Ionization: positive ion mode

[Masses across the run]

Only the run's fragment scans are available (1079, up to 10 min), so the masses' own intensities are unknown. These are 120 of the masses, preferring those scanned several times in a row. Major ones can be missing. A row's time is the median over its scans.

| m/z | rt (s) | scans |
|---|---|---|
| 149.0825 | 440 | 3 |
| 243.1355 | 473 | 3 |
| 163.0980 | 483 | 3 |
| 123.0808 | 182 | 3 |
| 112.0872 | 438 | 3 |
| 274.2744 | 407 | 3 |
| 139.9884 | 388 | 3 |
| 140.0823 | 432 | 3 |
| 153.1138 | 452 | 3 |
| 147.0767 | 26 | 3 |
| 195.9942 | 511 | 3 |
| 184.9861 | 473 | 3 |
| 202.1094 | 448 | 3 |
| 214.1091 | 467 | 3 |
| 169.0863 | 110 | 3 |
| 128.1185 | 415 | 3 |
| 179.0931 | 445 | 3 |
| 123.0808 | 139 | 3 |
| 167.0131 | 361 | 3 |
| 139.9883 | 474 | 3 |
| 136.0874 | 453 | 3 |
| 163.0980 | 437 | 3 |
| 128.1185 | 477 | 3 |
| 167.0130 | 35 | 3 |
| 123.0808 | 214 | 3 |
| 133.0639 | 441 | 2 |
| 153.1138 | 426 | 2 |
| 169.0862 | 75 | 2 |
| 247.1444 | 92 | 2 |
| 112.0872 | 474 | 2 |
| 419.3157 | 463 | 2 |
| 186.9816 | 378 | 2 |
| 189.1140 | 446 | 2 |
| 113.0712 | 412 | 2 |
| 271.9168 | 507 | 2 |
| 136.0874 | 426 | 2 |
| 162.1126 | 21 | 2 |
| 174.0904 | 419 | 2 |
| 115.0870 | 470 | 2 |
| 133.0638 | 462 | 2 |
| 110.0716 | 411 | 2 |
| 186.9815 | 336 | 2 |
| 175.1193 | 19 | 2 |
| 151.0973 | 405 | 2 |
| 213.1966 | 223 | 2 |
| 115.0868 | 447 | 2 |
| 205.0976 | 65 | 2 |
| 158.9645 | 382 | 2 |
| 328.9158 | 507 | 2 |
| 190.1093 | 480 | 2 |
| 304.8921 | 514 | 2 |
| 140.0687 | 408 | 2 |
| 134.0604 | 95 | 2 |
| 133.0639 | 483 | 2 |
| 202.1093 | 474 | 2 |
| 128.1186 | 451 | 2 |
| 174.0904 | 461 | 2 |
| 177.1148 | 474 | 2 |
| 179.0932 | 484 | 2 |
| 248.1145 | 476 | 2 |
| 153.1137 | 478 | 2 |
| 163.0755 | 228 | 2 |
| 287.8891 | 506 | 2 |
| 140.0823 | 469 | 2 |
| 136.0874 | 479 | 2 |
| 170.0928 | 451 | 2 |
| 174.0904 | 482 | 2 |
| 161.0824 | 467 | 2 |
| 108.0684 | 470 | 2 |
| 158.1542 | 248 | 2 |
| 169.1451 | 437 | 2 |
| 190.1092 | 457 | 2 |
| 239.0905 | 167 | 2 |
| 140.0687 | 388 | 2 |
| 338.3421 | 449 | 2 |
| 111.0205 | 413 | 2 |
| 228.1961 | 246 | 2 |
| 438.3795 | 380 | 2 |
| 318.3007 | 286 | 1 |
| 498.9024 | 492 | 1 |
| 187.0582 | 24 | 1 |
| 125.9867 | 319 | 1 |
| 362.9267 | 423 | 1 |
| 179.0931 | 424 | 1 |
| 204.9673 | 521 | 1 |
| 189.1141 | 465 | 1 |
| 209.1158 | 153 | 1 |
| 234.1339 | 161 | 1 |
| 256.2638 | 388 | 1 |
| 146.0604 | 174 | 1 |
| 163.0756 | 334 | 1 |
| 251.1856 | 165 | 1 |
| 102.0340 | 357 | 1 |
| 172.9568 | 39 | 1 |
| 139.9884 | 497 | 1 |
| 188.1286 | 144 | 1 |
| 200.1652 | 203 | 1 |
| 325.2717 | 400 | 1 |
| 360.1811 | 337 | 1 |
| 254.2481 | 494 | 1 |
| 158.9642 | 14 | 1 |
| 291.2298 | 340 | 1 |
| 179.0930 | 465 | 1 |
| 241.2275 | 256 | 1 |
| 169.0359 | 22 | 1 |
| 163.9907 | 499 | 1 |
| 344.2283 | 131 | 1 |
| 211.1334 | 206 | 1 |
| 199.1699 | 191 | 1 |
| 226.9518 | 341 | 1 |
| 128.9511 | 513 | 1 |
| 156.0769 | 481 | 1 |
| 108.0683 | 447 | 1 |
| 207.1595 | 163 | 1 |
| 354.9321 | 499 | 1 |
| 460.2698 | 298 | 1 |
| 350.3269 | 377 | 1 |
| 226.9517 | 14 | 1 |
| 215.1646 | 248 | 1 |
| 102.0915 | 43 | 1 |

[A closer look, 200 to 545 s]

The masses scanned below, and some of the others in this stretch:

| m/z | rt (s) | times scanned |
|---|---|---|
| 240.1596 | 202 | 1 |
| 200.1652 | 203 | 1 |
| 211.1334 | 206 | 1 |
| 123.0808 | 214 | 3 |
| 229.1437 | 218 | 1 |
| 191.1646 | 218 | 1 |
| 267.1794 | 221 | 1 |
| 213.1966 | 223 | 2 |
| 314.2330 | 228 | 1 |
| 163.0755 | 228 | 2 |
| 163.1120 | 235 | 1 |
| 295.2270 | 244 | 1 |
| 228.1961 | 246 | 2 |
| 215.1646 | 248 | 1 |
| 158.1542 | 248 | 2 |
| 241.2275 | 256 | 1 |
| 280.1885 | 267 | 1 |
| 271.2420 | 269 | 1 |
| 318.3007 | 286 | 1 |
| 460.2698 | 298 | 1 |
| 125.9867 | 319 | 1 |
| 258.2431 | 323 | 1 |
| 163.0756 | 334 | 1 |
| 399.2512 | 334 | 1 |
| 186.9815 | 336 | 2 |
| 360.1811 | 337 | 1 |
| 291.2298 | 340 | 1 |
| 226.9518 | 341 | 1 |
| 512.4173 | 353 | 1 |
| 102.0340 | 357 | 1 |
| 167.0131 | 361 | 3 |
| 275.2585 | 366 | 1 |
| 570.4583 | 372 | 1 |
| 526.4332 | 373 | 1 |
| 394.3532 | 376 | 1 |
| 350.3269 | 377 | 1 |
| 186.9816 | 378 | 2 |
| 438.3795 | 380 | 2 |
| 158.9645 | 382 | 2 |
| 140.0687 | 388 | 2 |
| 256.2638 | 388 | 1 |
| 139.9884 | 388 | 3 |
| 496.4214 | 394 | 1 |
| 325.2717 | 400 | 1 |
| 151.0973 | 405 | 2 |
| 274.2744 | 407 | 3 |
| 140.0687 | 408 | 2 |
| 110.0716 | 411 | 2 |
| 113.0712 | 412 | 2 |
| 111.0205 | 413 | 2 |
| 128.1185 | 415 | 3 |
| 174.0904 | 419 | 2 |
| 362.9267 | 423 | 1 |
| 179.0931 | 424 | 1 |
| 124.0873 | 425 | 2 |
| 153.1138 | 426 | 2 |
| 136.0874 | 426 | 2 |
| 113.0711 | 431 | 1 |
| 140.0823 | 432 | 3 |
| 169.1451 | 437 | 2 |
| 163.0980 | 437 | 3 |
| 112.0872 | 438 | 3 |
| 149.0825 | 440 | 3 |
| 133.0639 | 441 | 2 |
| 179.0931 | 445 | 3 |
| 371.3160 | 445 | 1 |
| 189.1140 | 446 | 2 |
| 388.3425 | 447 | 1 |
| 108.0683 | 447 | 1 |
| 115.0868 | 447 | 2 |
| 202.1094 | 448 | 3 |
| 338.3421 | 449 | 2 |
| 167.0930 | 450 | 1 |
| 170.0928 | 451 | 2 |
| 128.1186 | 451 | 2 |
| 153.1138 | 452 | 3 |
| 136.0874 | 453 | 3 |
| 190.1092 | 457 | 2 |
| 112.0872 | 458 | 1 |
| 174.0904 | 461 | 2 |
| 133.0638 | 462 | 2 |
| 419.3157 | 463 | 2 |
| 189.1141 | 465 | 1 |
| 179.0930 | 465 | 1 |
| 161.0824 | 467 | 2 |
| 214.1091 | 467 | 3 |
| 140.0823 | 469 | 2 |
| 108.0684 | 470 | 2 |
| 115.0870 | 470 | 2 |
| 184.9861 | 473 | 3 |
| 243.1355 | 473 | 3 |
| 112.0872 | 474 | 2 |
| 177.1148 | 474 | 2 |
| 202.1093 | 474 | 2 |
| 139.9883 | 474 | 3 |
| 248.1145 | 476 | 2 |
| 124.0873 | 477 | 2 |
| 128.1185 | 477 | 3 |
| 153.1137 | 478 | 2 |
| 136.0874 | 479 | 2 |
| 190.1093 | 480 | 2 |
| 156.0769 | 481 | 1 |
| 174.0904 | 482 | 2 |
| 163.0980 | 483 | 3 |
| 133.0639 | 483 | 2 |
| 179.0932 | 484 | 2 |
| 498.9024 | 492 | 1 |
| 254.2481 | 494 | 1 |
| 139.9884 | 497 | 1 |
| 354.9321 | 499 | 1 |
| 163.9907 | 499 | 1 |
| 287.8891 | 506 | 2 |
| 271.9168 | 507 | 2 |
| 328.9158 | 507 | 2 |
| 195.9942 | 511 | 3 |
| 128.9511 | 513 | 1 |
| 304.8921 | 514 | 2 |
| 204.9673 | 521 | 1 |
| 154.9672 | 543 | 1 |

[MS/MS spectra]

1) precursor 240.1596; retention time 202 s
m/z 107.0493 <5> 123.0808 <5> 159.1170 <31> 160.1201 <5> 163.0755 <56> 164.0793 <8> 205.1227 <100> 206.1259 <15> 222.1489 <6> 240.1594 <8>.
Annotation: Ion formula C13H22NO3+; adduct and structure open. Class: Phenylpropanoic acids.
Assigned peaks:
- 240.1594 C13H22NO3+ precursor
- 222.1489 C13H20NO2+ (loss of H2O)
- 205.1227 C13H17O2+ (loss of H2O + NH3)
- 163.0755 C10H11O2+
- 159.1170 C12H15+
- 123.0808 C8H11O+
- 107.0493 C7H7O+

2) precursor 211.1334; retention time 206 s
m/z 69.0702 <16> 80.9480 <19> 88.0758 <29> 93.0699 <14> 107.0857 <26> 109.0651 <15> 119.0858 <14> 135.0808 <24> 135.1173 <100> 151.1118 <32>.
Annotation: Ion formula C12H19O3+; adduct and structure open.
Assigned peaks:
- 151.1118 C10H15O+ (loss of C2H4O2)
- 135.1173 C10H15+ (loss of C2H4O3)
- 135.0808 C9H11O+ (loss of C3H8O2)
- 119.0858 C9H11+ (loss of C3H8O3)
- 109.0651 C7H9O+
- 107.0857 C8H11+
- 93.0699 C7H9+
- 69.0702 C5H9+

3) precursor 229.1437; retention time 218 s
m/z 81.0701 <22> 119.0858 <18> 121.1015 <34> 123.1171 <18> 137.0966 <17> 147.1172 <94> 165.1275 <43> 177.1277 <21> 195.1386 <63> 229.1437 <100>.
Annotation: Tentatively the lipid FA 12:2;O2 (C12H20O4, [M+H]+).
Assigned peaks:
- 229.1437 C12H21O4+ precursor
- 165.1275 C11H17O+ (loss of CH2O2 + H2O)
- 147.1172 C11H15+
- 137.0966 C9H13O+ (loss of C3H8O3)
- 123.1171 C9H15+
- 121.1015 C9H13+
- 119.0858 C9H11+
- 81.0701 C6H9+

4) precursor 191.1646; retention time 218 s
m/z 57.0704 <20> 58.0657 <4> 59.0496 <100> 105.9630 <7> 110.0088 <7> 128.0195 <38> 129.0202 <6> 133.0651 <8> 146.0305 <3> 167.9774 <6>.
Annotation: Likely formula C10H22O3 ([M+H]+, ion C10H23O3+). Class: Organooxygen compounds.
Possible structures for C10H22O3 [M+H]+ (probability):
- 1-(1-butoxypropan-2-yloxy)propan-2-ol, CCCCOCC(C)OCC(C)O 27%
- 2-(2-butoxypropoxy)propan-1-ol, CCCCOC(C)COC(C)CO 5%
- 3-(3-butoxypropoxy)propan-1-ol, CCCCOCCCOCCCO (in silico) 3%
- 1-(2-butoxypropoxy)propan-2-ol, CCCCOC(C)COCC(C)O 3%
- none of these 62%
Assigned peaks:
- 59.0496 C3H7O+
- 57.0704 C4H9+

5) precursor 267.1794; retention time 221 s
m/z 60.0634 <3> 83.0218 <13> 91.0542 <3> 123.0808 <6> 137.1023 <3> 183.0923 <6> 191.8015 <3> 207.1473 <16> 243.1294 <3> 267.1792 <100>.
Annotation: Small ions: 123.0808 C8H11O+, 91.0542 C7H7+. No confident formula. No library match.

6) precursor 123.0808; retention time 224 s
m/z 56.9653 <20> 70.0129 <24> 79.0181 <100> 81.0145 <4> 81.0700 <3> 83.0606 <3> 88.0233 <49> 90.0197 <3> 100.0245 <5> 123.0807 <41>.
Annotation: Likely formula C8H10O ([M+H]+, ion C8H11O+).
Assigned peaks:
- 123.0807 C8H11O+ precursor
- 79.0181 C5H3O+ (loss of C3H8)

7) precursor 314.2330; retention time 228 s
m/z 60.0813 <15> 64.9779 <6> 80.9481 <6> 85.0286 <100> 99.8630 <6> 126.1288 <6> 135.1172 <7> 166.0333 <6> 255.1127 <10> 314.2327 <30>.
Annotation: Ion formula C17H32NO4+; adduct and structure open. Class: Fatty Acyls.
Assigned peaks:
- 314.2327 C17H32NO4+ precursor
- 135.1172 C10H15+
- 126.1288 C8H16N+
- 85.0286 C4H5O2+
- 60.0813 C3H10N+

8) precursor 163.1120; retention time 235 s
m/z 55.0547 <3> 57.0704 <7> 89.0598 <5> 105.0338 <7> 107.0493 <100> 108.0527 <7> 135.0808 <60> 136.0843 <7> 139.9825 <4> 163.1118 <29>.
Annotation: Ion formula C11H15O+; adduct and structure open.
Possible structures for C11H16O2 [M+H-H2O]+ (probability):
- 1-(4-ethoxyphenyl)propan-1-ol, CCOc1ccc(C(O)CC)cc1 18%
- none of these 82%
Assigned peaks:
- 163.1118 C11H15O+ precursor
- 135.0808 C9H11O+ (loss of C2H4)
- 107.0493 C7H7O+ (loss of C4H8)
- 105.0338 C7H5O+ (loss of C4H10)
- 57.0704 C4H9+

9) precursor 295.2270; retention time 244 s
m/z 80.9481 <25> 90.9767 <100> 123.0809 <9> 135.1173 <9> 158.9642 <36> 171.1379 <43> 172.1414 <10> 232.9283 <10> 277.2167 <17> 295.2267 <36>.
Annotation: Ion formula C18H31O3+; adduct and structure open. A better scan would help confirm this. Much of the strong signal is not assigned to this ion.

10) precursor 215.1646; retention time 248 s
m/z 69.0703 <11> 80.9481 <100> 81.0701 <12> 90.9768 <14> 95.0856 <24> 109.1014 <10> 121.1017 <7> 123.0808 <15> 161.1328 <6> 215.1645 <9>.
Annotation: Likely formula C12H22O3 ([M+H]+, ion C12H23O3+). Much of the strong signal is not assigned to this ion.

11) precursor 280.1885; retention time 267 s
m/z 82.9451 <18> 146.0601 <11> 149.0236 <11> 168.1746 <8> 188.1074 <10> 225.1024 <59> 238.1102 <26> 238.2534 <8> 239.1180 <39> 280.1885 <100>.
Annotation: Small ions: 168.1746 C11H22N+. No confident formula. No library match.

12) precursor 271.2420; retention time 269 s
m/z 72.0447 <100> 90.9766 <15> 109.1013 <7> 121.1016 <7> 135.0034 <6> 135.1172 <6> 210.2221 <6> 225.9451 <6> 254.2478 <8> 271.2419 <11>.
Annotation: Best ion formula, uncertain: C20H31+. A better scan would help confirm this. Much of the strong signal is not assigned to this ion.

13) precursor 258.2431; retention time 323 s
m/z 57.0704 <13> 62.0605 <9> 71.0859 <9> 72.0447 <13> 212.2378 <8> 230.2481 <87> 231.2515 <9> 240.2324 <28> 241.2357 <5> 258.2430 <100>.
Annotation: Likely formula C15H31NO2 ([M+H]+, ion C15H32NO2+).
Possible structures for C15H31NO2 [M+H]+ (probability):
- CCCCCCCCCCCCN(C=O)CCO (in silico) 20%
- none of these 80%
Assigned peaks:
- 258.2430 C15H32NO2+ precursor
- 240.2324 C15H30NO+ (loss of H2O)
- 230.2481 C14H32NO+ (loss of CO)
- 212.2378 C14H30N+ (loss of CH2O2)
- 72.0447 C3H6NO+
- 71.0859 C5H11+
- 62.0605 C2H8NO+
- 57.0704 C4H9+

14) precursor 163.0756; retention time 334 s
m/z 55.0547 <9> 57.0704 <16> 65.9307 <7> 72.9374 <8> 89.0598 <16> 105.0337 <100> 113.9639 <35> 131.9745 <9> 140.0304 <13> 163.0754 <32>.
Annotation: Ion formula C10H11O2+; adduct and structure open. May be an in-source fragment.
Assigned peaks:
- 163.0754 C10H11O2+ precursor
- 105.0337 C7H5O+ (loss of C3H6O)
- 55.0547 C4H7+

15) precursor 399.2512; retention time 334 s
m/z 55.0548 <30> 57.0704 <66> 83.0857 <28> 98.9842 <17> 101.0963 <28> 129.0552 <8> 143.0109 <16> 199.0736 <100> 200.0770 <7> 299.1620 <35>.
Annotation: [M+H]+ of C18H39O7P: Tri(butoxyethyl)phosphate, CCCCOCCOP(=O)(OCCOCCCC)OCCOCCCC. Class: Organic phosphoric acids and derivatives.
Possible structures for C18H39O7P [M+H]+ (probability):
- Tri(butoxyethyl)phosphate, CCCCOCCOP(=O)(OCCOCCCC)OCCOCCCC 94%
- none of these 6%
Assigned peaks:
- 299.1620 C12H28O6P+ from *OP(=O)(OCCOCCCC)OCCOCCCC
- 199.0736 C6H16O5P+
- 143.0109 C2H8O5P+
- 129.0552 C6H9O3+
- 101.0963 C6H13O+ from *CCOCCCC
- 98.9842 H4O4P+
- 83.0857 C6H11+
- 57.0704 C4H9+ from *CCCC
- 55.0548 C4H7+

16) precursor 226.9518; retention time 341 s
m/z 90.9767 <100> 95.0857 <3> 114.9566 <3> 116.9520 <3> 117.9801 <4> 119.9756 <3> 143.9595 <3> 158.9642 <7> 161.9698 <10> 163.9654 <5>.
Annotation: Reads as salt cluster ion.

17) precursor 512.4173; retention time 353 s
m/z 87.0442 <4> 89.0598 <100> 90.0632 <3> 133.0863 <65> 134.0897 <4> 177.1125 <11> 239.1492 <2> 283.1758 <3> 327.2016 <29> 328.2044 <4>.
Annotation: Likely formula C26H54O8 ([M+NH4]+, ion C26H58NO8+). Class: Organooxygen compounds.
Assigned peaks:
- 327.2016 C14H31O8+
- 177.1125 C8H17O4+
- 133.0863 C6H13O3+
- 89.0598 C4H9O2+

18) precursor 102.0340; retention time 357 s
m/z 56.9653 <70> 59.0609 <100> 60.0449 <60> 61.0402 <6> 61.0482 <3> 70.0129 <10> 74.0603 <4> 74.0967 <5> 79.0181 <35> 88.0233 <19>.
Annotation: No confident formula. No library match.

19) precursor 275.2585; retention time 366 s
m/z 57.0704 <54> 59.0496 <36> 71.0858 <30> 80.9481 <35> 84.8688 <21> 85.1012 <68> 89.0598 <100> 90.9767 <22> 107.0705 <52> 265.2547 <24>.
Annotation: Tentatively 2-(2-dodecoxyethoxy)ethanol, CCCCCCCCCCCCOCCOCCO or a related isomer (C16H34O3, [M+H]+). Class: Organooxygen compounds.
Assigned peaks:
- 107.0705 C4H11O3+
- 85.1012 C6H13+
- 71.0858 C5H11+
- 59.0496 C3H7O+
- 57.0704 C4H9+

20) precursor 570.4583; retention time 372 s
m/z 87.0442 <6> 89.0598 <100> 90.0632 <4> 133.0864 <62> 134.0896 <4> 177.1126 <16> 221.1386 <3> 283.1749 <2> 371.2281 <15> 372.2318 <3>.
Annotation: Likely formula C29H60O9 ([M+NH4]+, ion C29H64NO9+). Class: Organooxygen compounds.
Possible structures for C29H60O9 [M+NH4]+ (probability):
- CCCCCCCCCCCC(C)OCCOCCOCCOCCOCCOCCOCCOCCO 26%
- CCCCCCCCCCCCCOCCOCCOCCOCCOCCOCCOCCOCCO 14%
- CCCCCCCCCCC(CC)OCCOCCOCCOCCOCCOCCOCCOCCO (in silico) 4%
- CCCCCCC(CCCCCC)OCCOCCOCCOCCOCCOCCOCCOCCO (in silico) 3%
- none of these 53%
Assigned peaks:
- 371.2281 C16H35O9+
- 177.1126 C8H17O4+
- 133.0864 C6H13O3+
- 89.0598 C4H9O2+
- 87.0442 C4H7O2+

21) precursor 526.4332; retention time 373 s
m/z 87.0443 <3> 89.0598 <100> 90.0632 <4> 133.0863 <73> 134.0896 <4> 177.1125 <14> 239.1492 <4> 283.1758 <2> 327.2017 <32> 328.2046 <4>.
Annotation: Likely formula C27H56O8 ([M+NH4]+, ion C27H60NO8+).
Possible structures for C27H56O8 [M+NH4]+ (probability):
- CCCCCCCCCCCCCOCCOCCOCCOCCOCCOCCOCCO 19%
- CCCCCCCCCCCC(C)OCCOCCOCCOCCOCCOCCOCCO (in silico) 10%
- none of these 71%
Assigned peaks:
- 327.2017 C14H31O8+
- 239.1492 C10H23O6+

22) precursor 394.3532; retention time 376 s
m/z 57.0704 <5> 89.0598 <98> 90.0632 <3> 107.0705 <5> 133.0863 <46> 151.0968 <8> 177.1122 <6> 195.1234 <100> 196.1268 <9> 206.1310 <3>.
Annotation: Likely formula C21H44O5 ([M+NH4]+, ion C21H48NO5+). Class: Organooxygen compounds.
Possible structures for C21H44O5 [M+NH4]+ (probability):
- 2-[2-[2-(2-tridecoxyethoxy)ethoxy]ethoxy]ethanol, CCCCCCCCCCCCCOCCOCCOCCOCCO 13%
- 2-[2-[2-(2-tridecan-7-yloxyethoxy)ethoxy]ethoxy]ethanol, CCCCCCC(CCCCCC)OCCOCCOCCOCCO 6%
- CCCCCCCCCCCC(C)OCCOCCOCCOCCO (in silico) 4%
- none of these 77%
Assigned peaks:
- 195.1234 C8H19O5+
- 151.0968 C6H15O4+
- 107.0705 C4H11O3+
- 57.0704 C4H9+

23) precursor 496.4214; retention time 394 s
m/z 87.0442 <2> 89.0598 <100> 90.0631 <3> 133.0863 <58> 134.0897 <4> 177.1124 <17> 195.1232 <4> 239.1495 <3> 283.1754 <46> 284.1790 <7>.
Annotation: Likely formula C26H54O7 ([M+NH4]+, ion C26H58NO7+).
Assigned peaks:
- 283.1754 C12H27O7+

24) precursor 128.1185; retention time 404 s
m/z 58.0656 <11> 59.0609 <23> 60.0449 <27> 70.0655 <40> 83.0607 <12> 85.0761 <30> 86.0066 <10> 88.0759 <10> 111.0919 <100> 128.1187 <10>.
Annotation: Ion formula C6H14N3+; adduct and structure open.
Possible structures for C6H13N3 [M+H]+ (probability):
- 2-(2-methyl-4,5-dihydroimidazol-1-yl)ethanamine, CC1=NCCN1CCN 10%
- none of these 90%
Assigned peaks:
- 128.1187 C6H14N3+ precursor
- 111.0919 C6H11N2+ (loss of NH3)
- 85.0761 C4H9N2+ (loss of C2H5N)
- 83.0607 C4H7N2+ (loss of C2H7N)
- 70.0655 C4H8N+ (loss of C2H6N2)
- 59.0609 C2H7N2+ (loss of C4H7N)
- 58.0656 C3H8N+ (loss of C3H6N2)

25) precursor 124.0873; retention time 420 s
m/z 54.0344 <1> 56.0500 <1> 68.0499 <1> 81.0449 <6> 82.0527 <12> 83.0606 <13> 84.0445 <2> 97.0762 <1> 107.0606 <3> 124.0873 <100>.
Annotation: Ion formula C6H10N3+; adduct and structure open.
Assigned peaks:
- 124.0873 C6H10N3+ precursor
- 107.0606 C6H7N2+ (loss of NH3)
- 97.0762 C5H9N2+ (loss of HCN)
- 83.0606 C4H7N2+ (loss of C2H3N)
- 81.0449 C4H5N2+ (loss of C2H5N)
- 68.0499 C4H6N+ (loss of C2H4N2)
- 56.0500 C3H6N+ (loss of C3H4N2)
- 54.0344 C3H4N+ (loss of C3H6N2)

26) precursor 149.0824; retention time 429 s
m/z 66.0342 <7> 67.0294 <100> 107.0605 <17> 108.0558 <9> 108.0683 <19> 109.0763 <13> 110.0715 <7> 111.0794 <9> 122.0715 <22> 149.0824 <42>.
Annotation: Ion formula C7H9N4+; adduct and structure open.
Assigned peaks:
- 149.0824 C7H9N4+ precursor
- 122.0715 C6H8N3+ (loss of HCN)
- 110.0715 C5H8N3+ (loss of C2HN)
- 109.0763 C6H9N2+ (loss of CN2)
- 108.0683 C6H8N2+•
- 108.0558 C5H6N3+ (loss of C2H3N)
- 107.0605 C6H7N2+ (loss of CH2N2)
- 67.0294 C3H3N2+ (loss of C4H6N2)
- 66.0342 C4H4N+ (loss of C3H5N3)

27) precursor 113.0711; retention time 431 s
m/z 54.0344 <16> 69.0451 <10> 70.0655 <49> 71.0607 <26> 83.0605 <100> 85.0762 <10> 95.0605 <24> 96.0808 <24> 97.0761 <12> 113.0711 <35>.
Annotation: Likely formula C5H8N2O ([M+H]+, ion C5H9N2O+).
Assigned peaks:
- 113.0711 C5H9N2O+ precursor
- 95.0605 C5H7N2+ (loss of H2O)
- 85.0762 C4H9N2+ (loss of CO)
- 83.0605 C4H7N2+ (loss of CH2O)
- 71.0607 C3H7N2+ (loss of C2H2O)
- 70.0655 C4H8N+ (loss of HNCO)
- 69.0451 C3H5N2+ (loss of C2H4O)
- 54.0344 C3H4N+ (loss of C2H5NO)

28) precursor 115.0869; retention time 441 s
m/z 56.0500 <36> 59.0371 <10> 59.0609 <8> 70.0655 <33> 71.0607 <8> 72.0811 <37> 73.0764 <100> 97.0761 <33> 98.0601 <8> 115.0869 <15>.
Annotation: Likely formula C5H10N2O ([M+H]+, ion C5H11N2O+).
Possible structures for C5H10N2O [M+H]+ (probability):
- N'-prop-1-en-2-ylacetohydrazide, C=C(C)NNC(C)=O 8%
- N'-[(E)-prop-1-enyl]acetohydrazide, CC=CNNC(C)=O 6%
- none of these 86%
Assigned peaks:
- 115.0869 C5H11N2O+ precursor
- 98.0601 C5H8NO+ (loss of NH3)
- 97.0761 C5H9N2+ (loss of H2O)
- 73.0764 C3H9N2+ (loss of C2H2O)
- 72.0811 C4H10N+ (loss of HNCO)
- 71.0607 C3H7N2+ (loss of C2H4O)
- 70.0655 C4H8N+ (loss of CH3NO)
- 59.0609 C2H7N2+ (loss of C3H4O)
- 56.0500 C3H6N+ (loss of C2H5NO)

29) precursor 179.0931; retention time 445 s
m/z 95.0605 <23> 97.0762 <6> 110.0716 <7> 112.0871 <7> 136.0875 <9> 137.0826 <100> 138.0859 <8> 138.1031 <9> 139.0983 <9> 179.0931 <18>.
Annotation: Ion formula C8H11N4O+; adduct and structure open.
Assigned peaks:
- 179.0931 C8H11N4O+ precursor
- 137.0826 C6H9N4+ (loss of C2H2O)
- 136.0875 C7H10N3+ (loss of HNCO)
- 112.0871 C5H10N3+ (loss of C3HNO)
- 110.0716 C5H8N3+ (loss of C3H3NO)
- 97.0762 C5H9N2+ (loss of C3H2N2O)
- 95.0605 C5H7N2+ (loss of C3H4N2O)

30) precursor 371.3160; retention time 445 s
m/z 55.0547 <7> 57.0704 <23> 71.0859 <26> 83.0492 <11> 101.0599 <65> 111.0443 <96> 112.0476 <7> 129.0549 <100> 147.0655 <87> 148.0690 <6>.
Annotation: C22H42O4, seen as [M+H]+. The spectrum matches Di(2-ethylhexyl) adipate, CCCCC(CC)COC(=O)CCCCC(=O)OCC(CC)CCCC (MSI level 2). (Lipids and lipid-like molecules / Fatty Acyls).
Assigned peaks:
- 147.0655 C6H11O4+
- 129.0549 C6H9O3+
- 111.0443 C6H7O2+
- 101.0599 C5H9O2+
- 83.0492 C5H7O+
- 71.0859 C5H11+
- 57.0704 C4H9+ from *CCCC
- 55.0547 C4H7+

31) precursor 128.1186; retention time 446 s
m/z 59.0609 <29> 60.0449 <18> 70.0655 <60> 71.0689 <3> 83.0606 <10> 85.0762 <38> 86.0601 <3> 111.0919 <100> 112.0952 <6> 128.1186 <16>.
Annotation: Ion formula C6H14N3+; adduct and structure open.
Possible structures for C6H13N3 [M+H]+ (probability):
- 2-(2-methyl-4,5-dihydroimidazol-1-yl)ethanamine, CC1=NCCN1CCN 10%
- none of these 90%
Assigned peaks:
- 128.1186 C6H14N3+ precursor
- 111.0919 C6H11N2+ (loss of NH3)
- 85.0762 C4H9N2+ (loss of C2H5N)
- 83.0606 C4H7N2+ (loss of C2H7N)
- 70.0655 C4H8N+ (loss of C2H6N2)
- 59.0609 C2H7N2+ (loss of C4H7N)

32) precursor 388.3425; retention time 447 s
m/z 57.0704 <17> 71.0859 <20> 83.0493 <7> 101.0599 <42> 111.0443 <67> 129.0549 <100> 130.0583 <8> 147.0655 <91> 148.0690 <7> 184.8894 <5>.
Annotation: Appears at about the same time as scan 30, and together they fit one molecule, C22H42O4, as [M+H]+ there and [M+NH4]+ here. [M+NH4]+ of C22H42O4: Di(2-ethylhexyl) adipate, CCCCC(CC)COC(=O)CCCCC(=O)OCC(CC)CCCC. Class: Fatty Acyls.
Possible structures for C22H42O4 [M+NH4]+ (probability):
- Di(2-ethylhexyl) adipate, CCCCC(CC)COC(=O)CCCCC(=O)OCC(CC)CCCC 91%
- none of these 9%
Assigned peaks:
- 147.0655 C6H11O4+
- 129.0549 C6H9O3+
- 111.0443 C6H7O2+
- 101.0599 C5H9O2+
- 83.0493 C5H7O+
- 71.0859 C5H11+
- 57.0704 C4H9+ from *CCCC

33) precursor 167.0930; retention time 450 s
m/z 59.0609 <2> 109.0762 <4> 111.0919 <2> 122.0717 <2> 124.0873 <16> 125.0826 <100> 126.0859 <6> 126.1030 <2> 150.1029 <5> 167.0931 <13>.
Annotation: Likely formula C7H10N4O ([M+H]+, ion C7H11N4O+). Class: Organonitrogen compounds.
Possible structures for C7H10N4O [M+H]+ (probability):
- CC(=O)Nc1nc(C)nc(C)n1 (in silico) 6%
- CC(=O)Nc1nnc(C)c(C)n1 (in silico) 5%
- N-[6-(methylamino)pyrimidin-4-yl]acetamide, CNc1cc(NC(C)=O)ncn1 4%
- none of these 85%
Assigned peaks:
- 167.0931 C7H11N4O+ precursor
- 125.0826 C5H9N4+ (loss of C2H2O)
- 124.0873 C6H10N3+ (loss of HNCO)

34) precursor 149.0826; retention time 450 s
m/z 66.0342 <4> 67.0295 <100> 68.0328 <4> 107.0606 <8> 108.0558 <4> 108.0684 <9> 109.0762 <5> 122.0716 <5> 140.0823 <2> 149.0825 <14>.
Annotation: Ion formula C7H9N4+; adduct and structure open.
Assigned peaks:
- 149.0825 C7H9N4+ precursor
- 122.0716 C6H8N3+ (loss of HCN)
- 109.0762 C6H9N2+ (loss of CN2)
- 108.0558 C5H6N3+ (loss of C2H3N)
- 107.0606 C6H7N2+ (loss of CH2N2)
- 67.0295 C3H3N2+ (loss of C4H6N2)

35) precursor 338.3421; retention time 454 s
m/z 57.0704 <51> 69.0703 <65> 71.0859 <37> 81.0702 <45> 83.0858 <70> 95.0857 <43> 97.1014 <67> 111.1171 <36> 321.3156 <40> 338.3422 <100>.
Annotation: Lipid FA 22:1 amide (C22H43NO, [M+H]+), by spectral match. Compound class: fatty acid amide.
Assigned peaks:
- 338.3422 C22H44NO+ precursor
- 321.3156 C22H41O+ (loss of NH3)
- 111.1171 C8H15+
- 97.1014 C7H13+
- 95.0857 C7H11+
- 83.0858 C6H11+
- 81.0702 C6H9+
- 71.0859 C5H11+
- 69.0703 C5H9+
- 57.0704 C4H9+

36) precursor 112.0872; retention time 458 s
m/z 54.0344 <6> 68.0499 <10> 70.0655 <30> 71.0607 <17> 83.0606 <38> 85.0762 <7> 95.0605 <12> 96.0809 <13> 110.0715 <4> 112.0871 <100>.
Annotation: Ion formula C5H10N3+; adduct and structure open.
Assigned peaks:
- 112.0871 C5H10N3+ precursor
- 95.0605 C5H7N2+ (loss of NH3)
- 85.0762 C4H9N2+ (loss of HCN)
- 83.0606 C4H7N2+ (loss of CH3N)
- 71.0607 C3H7N2+ (loss of C2H3N)
- 70.0655 C4H8N+ (loss of CH2N2)
- 68.0499 C4H6N+ (loss of CH4N2)
- 54.0344 C3H4N+ (loss of C2H6N2)

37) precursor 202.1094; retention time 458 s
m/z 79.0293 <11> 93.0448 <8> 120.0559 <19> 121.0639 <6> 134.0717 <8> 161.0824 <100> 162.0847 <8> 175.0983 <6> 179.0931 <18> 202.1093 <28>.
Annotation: Ion formula C10H12N5+; adduct and structure open.
Assigned peaks:
- 202.1093 C10H12N5+ precursor
- 175.0983 C9H11N4+ (loss of HCN)
- 161.0824 C8H9N4+ (loss of C2H3N)
- 134.0717 C7H8N3+ (loss of C3H4N2)
- 120.0559 C6H6N3+ (loss of C4H6N2)
- 93.0448 C5H5N2+
- 79.0293 C4H3N2+

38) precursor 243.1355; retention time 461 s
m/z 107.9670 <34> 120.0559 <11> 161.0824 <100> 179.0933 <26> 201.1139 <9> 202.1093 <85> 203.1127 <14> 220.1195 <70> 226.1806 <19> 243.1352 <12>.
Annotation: Ion formula C12H15N6+; adduct and structure open. Another ion of the same compound would help confirm this.
Assigned peaks:
- 243.1352 C12H15N6+ precursor
- 202.1093 C10H12N5+ (loss of C2H3N)
- 201.1139 C11H13N4+ (loss of CH2N2)
- 161.0824 C8H9N4+ (loss of C4H6N2)
- 120.0559 C6H6N3+

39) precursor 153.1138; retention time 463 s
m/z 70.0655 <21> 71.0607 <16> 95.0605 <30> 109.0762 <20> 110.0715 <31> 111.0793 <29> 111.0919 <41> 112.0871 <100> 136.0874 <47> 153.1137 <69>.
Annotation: Ion formula C7H13N4+; adduct and structure open.
Assigned peaks:
- 153.1137 C7H13N4+ precursor
- 136.0874 C7H10N3+ (loss of NH3)
- 112.0871 C5H10N3+ (loss of C2H3N)
- 111.0919 C6H11N2+ (loss of CH2N2)
- 110.0715 C5H8N3+ (loss of C2H5N)
- 109.0762 C6H9N2+ (loss of CH4N2)
- 95.0605 C5H7N2+ (loss of C2H6N2)
- 71.0607 C3H7N2+ (loss of C4H6N2)
- 70.0655 C4H8N+ (loss of C3H5N3)

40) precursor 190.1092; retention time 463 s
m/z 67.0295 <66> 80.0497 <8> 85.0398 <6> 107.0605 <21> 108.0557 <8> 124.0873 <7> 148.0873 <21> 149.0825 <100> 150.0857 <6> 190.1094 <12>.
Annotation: Ion formula C9H12N5+; adduct and structure open.
Assigned peaks:
- 190.1094 C9H12N5+ precursor
- 149.0825 C7H9N4+ (loss of C2H3N)
- 148.0873 C8H10N3+ (loss of CH2N2)
- 124.0873 C6H10N3+ (loss of C3H2N2)
- 108.0557 C5H6N3+ (loss of C4H6N2)
- 107.0605 C6H7N2+ (loss of C3H5N3)
- 80.0497 C5H6N+
- 67.0295 C3H3N2+

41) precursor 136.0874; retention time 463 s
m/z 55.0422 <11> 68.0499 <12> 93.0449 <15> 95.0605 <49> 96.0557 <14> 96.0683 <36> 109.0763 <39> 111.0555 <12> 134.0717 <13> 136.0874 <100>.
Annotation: Ion formula C7H10N3+; adduct and structure open.
Assigned peaks:
- 136.0874 C7H10N3+ precursor
- 109.0763 C6H9N2+ (loss of HCN)
- 96.0557 C4H6N3+ (loss of C3H4)
- 95.0605 C5H7N2+ (loss of C2H3N)
- 93.0449 C5H5N2+ (loss of C2H5N)
- 68.0499 C4H6N+ (loss of C3H4N2)

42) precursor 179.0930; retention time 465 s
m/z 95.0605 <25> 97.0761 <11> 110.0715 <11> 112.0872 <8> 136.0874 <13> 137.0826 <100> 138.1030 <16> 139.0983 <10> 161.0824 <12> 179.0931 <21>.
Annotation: Ion formula C8H11N4O+; adduct and structure open.
Assigned peaks:
- 179.0931 C8H11N4O+ precursor
- 161.0824 C8H9N4+ (loss of H2O)
- 137.0826 C6H9N4+ (loss of C2H2O)
- 136.0874 C7H10N3+ (loss of HNCO)
- 112.0872 C5H10N3+ (loss of C3HNO)
- 110.0715 C5H8N3+ (loss of C3H3NO)
- 97.0761 C5H9N2+ (loss of C3H2N2O)
- 95.0605 C5H7N2+ (loss of C3H4N2O)

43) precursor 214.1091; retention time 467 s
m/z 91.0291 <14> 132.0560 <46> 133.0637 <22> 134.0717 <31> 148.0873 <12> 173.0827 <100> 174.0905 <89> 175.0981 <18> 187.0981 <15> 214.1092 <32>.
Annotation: Ion formula C11H12N5+; adduct and structure open.
Assigned peaks:
- 214.1092 C11H12N5+ precursor
- 187.0981 C10H11N4+ (loss of HCN)
- 175.0981 C9H11N4+ (loss of C2HN)
- 174.0905 C9H10N4+•
- 173.0827 C9H9N4+ (loss of C2H3N)
- 148.0873 C8H10N3+ (loss of C3H2N2)
- 134.0717 C7H8N3+ (loss of C4H4N2)
- 133.0637 C7H7N3+•
- 132.0560 C7H6N3+ (loss of C4H6N2)
- 91.0291 C5H3N2+

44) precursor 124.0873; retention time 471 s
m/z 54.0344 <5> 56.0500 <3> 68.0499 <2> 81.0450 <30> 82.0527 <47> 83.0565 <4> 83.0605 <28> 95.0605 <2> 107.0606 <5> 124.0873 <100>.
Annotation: Ion formula C6H10N3+; adduct and structure open.
Assigned peaks:
- 124.0873 C6H10N3+ precursor
- 107.0606 C6H7N2+ (loss of NH3)
- 83.0605 C4H7N2+ (loss of C2H3N)
- 81.0450 C4H5N2+ (loss of C2H5N)
- 68.0499 C4H6N+ (loss of C2H4N2)
- 56.0500 C3H6N+ (loss of C3H4N2)
- 54.0344 C3H4N+ (loss of C3H6N2)

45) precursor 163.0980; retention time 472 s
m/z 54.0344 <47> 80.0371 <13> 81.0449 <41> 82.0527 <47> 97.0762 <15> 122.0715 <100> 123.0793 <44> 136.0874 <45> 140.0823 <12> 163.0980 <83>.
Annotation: Ion formula C8H11N4+; adduct and structure open.
Assigned peaks:
- 163.0980 C8H11N4+ precursor
- 136.0874 C7H10N3+ (loss of HCN)
- 123.0793 C6H9N3+•
- 122.0715 C6H8N3+ (loss of C2H3N)
- 97.0762 C5H9N2+ (loss of C3H2N2)
- 81.0449 C4H5N2+ (loss of C4H6N2)
- 80.0371 C4H4N2+•
- 54.0344 C3H4N+

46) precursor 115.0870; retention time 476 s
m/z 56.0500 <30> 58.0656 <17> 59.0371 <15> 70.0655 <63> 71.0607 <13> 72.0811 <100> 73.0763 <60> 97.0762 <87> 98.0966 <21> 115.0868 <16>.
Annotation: Likely formula C5H10N2O ([M+H]+, ion C5H11N2O+).
Assigned peaks:
- 115.0868 C5H11N2O+ precursor
- 97.0762 C5H9N2+ (loss of H2O)
- 73.0763 C3H9N2+ (loss of C2H2O)
- 72.0811 C4H10N+ (loss of HNCO)
- 71.0607 C3H7N2+ (loss of C2H4O)
- 70.0655 C4H8N+ (loss of CH3NO)
- 58.0656 C3H8N+ (loss of C2H3NO)
- 56.0500 C3H6N+ (loss of C2H5NO)

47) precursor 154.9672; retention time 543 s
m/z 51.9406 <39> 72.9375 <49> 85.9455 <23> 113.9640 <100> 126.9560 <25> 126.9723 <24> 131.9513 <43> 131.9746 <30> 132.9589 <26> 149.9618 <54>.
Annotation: Reads as inorganic or metal-containing ion.

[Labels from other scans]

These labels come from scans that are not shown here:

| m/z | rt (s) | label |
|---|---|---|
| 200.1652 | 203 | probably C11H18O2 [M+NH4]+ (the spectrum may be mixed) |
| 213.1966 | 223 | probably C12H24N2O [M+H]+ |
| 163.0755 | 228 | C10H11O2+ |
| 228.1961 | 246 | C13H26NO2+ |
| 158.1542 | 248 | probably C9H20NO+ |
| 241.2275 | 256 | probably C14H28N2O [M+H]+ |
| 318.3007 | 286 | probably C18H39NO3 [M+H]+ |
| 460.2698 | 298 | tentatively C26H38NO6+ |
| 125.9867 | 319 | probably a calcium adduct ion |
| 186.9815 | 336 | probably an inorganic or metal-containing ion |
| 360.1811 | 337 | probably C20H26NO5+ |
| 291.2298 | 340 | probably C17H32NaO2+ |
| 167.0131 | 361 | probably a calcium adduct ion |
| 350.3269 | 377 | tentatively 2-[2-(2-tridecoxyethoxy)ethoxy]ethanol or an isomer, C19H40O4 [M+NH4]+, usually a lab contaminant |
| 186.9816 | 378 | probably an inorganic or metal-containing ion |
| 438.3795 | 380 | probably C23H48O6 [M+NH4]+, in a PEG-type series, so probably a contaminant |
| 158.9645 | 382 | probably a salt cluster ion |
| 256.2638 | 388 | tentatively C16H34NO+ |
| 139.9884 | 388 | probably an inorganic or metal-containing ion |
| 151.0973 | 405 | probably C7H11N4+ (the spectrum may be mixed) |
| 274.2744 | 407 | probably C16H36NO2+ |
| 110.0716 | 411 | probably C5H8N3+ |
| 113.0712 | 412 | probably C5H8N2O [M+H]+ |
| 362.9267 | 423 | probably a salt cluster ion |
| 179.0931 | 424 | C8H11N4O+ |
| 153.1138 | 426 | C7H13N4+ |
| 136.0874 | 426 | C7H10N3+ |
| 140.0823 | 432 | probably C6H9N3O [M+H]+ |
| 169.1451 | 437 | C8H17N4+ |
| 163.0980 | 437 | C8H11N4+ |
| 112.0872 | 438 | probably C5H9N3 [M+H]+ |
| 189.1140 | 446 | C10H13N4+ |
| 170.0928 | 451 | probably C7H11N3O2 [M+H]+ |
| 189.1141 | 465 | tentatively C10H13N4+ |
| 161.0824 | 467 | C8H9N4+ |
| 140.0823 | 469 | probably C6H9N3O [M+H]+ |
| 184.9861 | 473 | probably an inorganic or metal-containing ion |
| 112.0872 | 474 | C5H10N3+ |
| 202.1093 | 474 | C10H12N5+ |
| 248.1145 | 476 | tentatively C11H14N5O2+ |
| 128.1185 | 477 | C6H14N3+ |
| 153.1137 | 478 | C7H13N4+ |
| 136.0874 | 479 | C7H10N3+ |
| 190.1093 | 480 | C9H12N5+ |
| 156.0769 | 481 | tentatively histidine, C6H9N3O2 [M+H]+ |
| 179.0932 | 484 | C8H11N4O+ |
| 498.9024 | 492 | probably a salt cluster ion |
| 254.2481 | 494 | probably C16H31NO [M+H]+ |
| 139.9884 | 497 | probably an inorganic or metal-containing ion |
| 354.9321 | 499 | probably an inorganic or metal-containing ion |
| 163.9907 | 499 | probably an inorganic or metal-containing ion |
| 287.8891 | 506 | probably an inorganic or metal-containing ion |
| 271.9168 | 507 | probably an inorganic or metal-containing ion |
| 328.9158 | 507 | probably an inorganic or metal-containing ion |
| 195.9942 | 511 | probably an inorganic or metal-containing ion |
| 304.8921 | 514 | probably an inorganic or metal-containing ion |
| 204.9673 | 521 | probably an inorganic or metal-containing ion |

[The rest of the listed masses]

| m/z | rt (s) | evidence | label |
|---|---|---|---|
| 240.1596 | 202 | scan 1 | C13H22NO3+ |
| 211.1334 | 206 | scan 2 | C12H19O3+ |
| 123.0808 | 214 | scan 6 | probably C8H10O [M+H]+ |
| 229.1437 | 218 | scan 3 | tentatively FA 12:2;O2, C12H20O4 [M+H]+ |
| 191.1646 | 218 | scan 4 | probably C10H22O3 [M+H]+ |
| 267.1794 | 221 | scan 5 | unassigned |
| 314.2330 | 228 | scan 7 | C17H32NO4+ |
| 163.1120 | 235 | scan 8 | C11H15O+ |
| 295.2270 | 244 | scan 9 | probably C18H31O3+ (the spectrum may be mixed) |
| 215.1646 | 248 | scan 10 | probably C12H22O3 [M+H]+ (the spectrum may be mixed) |
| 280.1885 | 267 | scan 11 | unassigned |
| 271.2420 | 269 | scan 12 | tentatively C20H31+ (the spectrum may be mixed) |
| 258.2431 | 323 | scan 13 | probably C15H31NO2 [M+H]+ |
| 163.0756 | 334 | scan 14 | C10H11O2+ |
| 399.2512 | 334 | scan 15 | Tri(butoxyethyl)phosphate, C18H39O7P [M+H]+, usually a lab contaminant |
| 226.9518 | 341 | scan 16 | probably a salt cluster ion |
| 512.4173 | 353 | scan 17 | probably C26H54O8 [M+NH4]+, in a PEG-type series, so probably a contaminant |
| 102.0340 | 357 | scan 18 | unassigned |
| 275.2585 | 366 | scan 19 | tentatively 2-(2-dodecoxyethoxy)ethanol or an isomer, C16H34O3 [M+H]+, usually a lab contaminant |
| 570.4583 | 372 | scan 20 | probably C29H60O9 [M+NH4]+, in a PEG-type series, so probably a contaminant |
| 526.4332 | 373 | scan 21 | probably C27H56O8 [M+NH4]+, in a PEG-type series, so probably a contaminant |
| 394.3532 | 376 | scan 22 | probably C21H44O5 [M+NH4]+, in a PEG-type series, so probably a contaminant |
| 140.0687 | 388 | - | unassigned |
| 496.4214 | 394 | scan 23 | probably C26H54O7 [M+NH4]+, in a PEG-type series, so probably a contaminant |
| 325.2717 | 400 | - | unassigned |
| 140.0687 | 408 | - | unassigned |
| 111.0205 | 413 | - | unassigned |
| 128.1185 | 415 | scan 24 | C6H14N3+ |
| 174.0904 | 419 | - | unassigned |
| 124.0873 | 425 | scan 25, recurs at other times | C6H10N3+ (perhaps background, or a peak's tail) |
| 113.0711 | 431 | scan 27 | probably C5H8N2O [M+H]+ |
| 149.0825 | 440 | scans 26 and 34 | C7H9N4+ |
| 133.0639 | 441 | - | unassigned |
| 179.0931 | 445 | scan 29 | C8H11N4O+ |
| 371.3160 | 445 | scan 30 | putatively Di(2-ethylhexyl) adipate, C22H42O4 [M+H]+, usually a lab contaminant |
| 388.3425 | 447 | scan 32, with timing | probably [M+NH4]+ of the molecule that gives 371.3160 (putatively Di(2-ethylhexyl) adipate), usually a lab contaminant |
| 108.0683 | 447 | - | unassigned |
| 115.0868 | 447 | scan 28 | probably C5H10N2O [M+H]+ |
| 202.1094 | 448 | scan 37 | C10H12N5+ |
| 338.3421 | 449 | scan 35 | putatively FA 22:1 amide, C22H43NO [M+H]+, usually a lab contaminant |
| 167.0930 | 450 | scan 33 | probably C7H10N4O [M+H]+ |
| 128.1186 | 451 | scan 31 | C6H14N3+ |
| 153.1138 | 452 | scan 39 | C7H13N4+ |
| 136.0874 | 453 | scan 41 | C7H10N3+ |
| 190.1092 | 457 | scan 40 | C9H12N5+ |
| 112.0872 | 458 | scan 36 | C5H10N3+ |
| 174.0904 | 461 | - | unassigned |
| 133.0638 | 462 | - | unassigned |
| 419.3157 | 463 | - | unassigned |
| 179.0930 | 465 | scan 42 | C8H11N4O+ |
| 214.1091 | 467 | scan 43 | C11H12N5+ |
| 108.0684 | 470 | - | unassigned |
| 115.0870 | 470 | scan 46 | probably C5H10N2O [M+H]+ |
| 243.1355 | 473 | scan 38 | probably C12H15N6+ |
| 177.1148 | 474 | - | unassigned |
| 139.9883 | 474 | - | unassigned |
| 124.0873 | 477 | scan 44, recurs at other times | C6H10N3+ (perhaps background, or a peak's tail) |
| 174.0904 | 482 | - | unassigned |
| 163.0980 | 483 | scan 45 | C8H11N4+ |
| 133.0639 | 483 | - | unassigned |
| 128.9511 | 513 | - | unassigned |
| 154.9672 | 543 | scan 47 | probably an inorganic or metal-containing ion |

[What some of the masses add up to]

- At 445 s, 2 masses probably come from one molecule, putatively Di(2-ethylhexyl) adipate (C22H42O4), usually a lab contaminant: 371.3160 [M+H]+ and 388.3425 [M+NH4]+.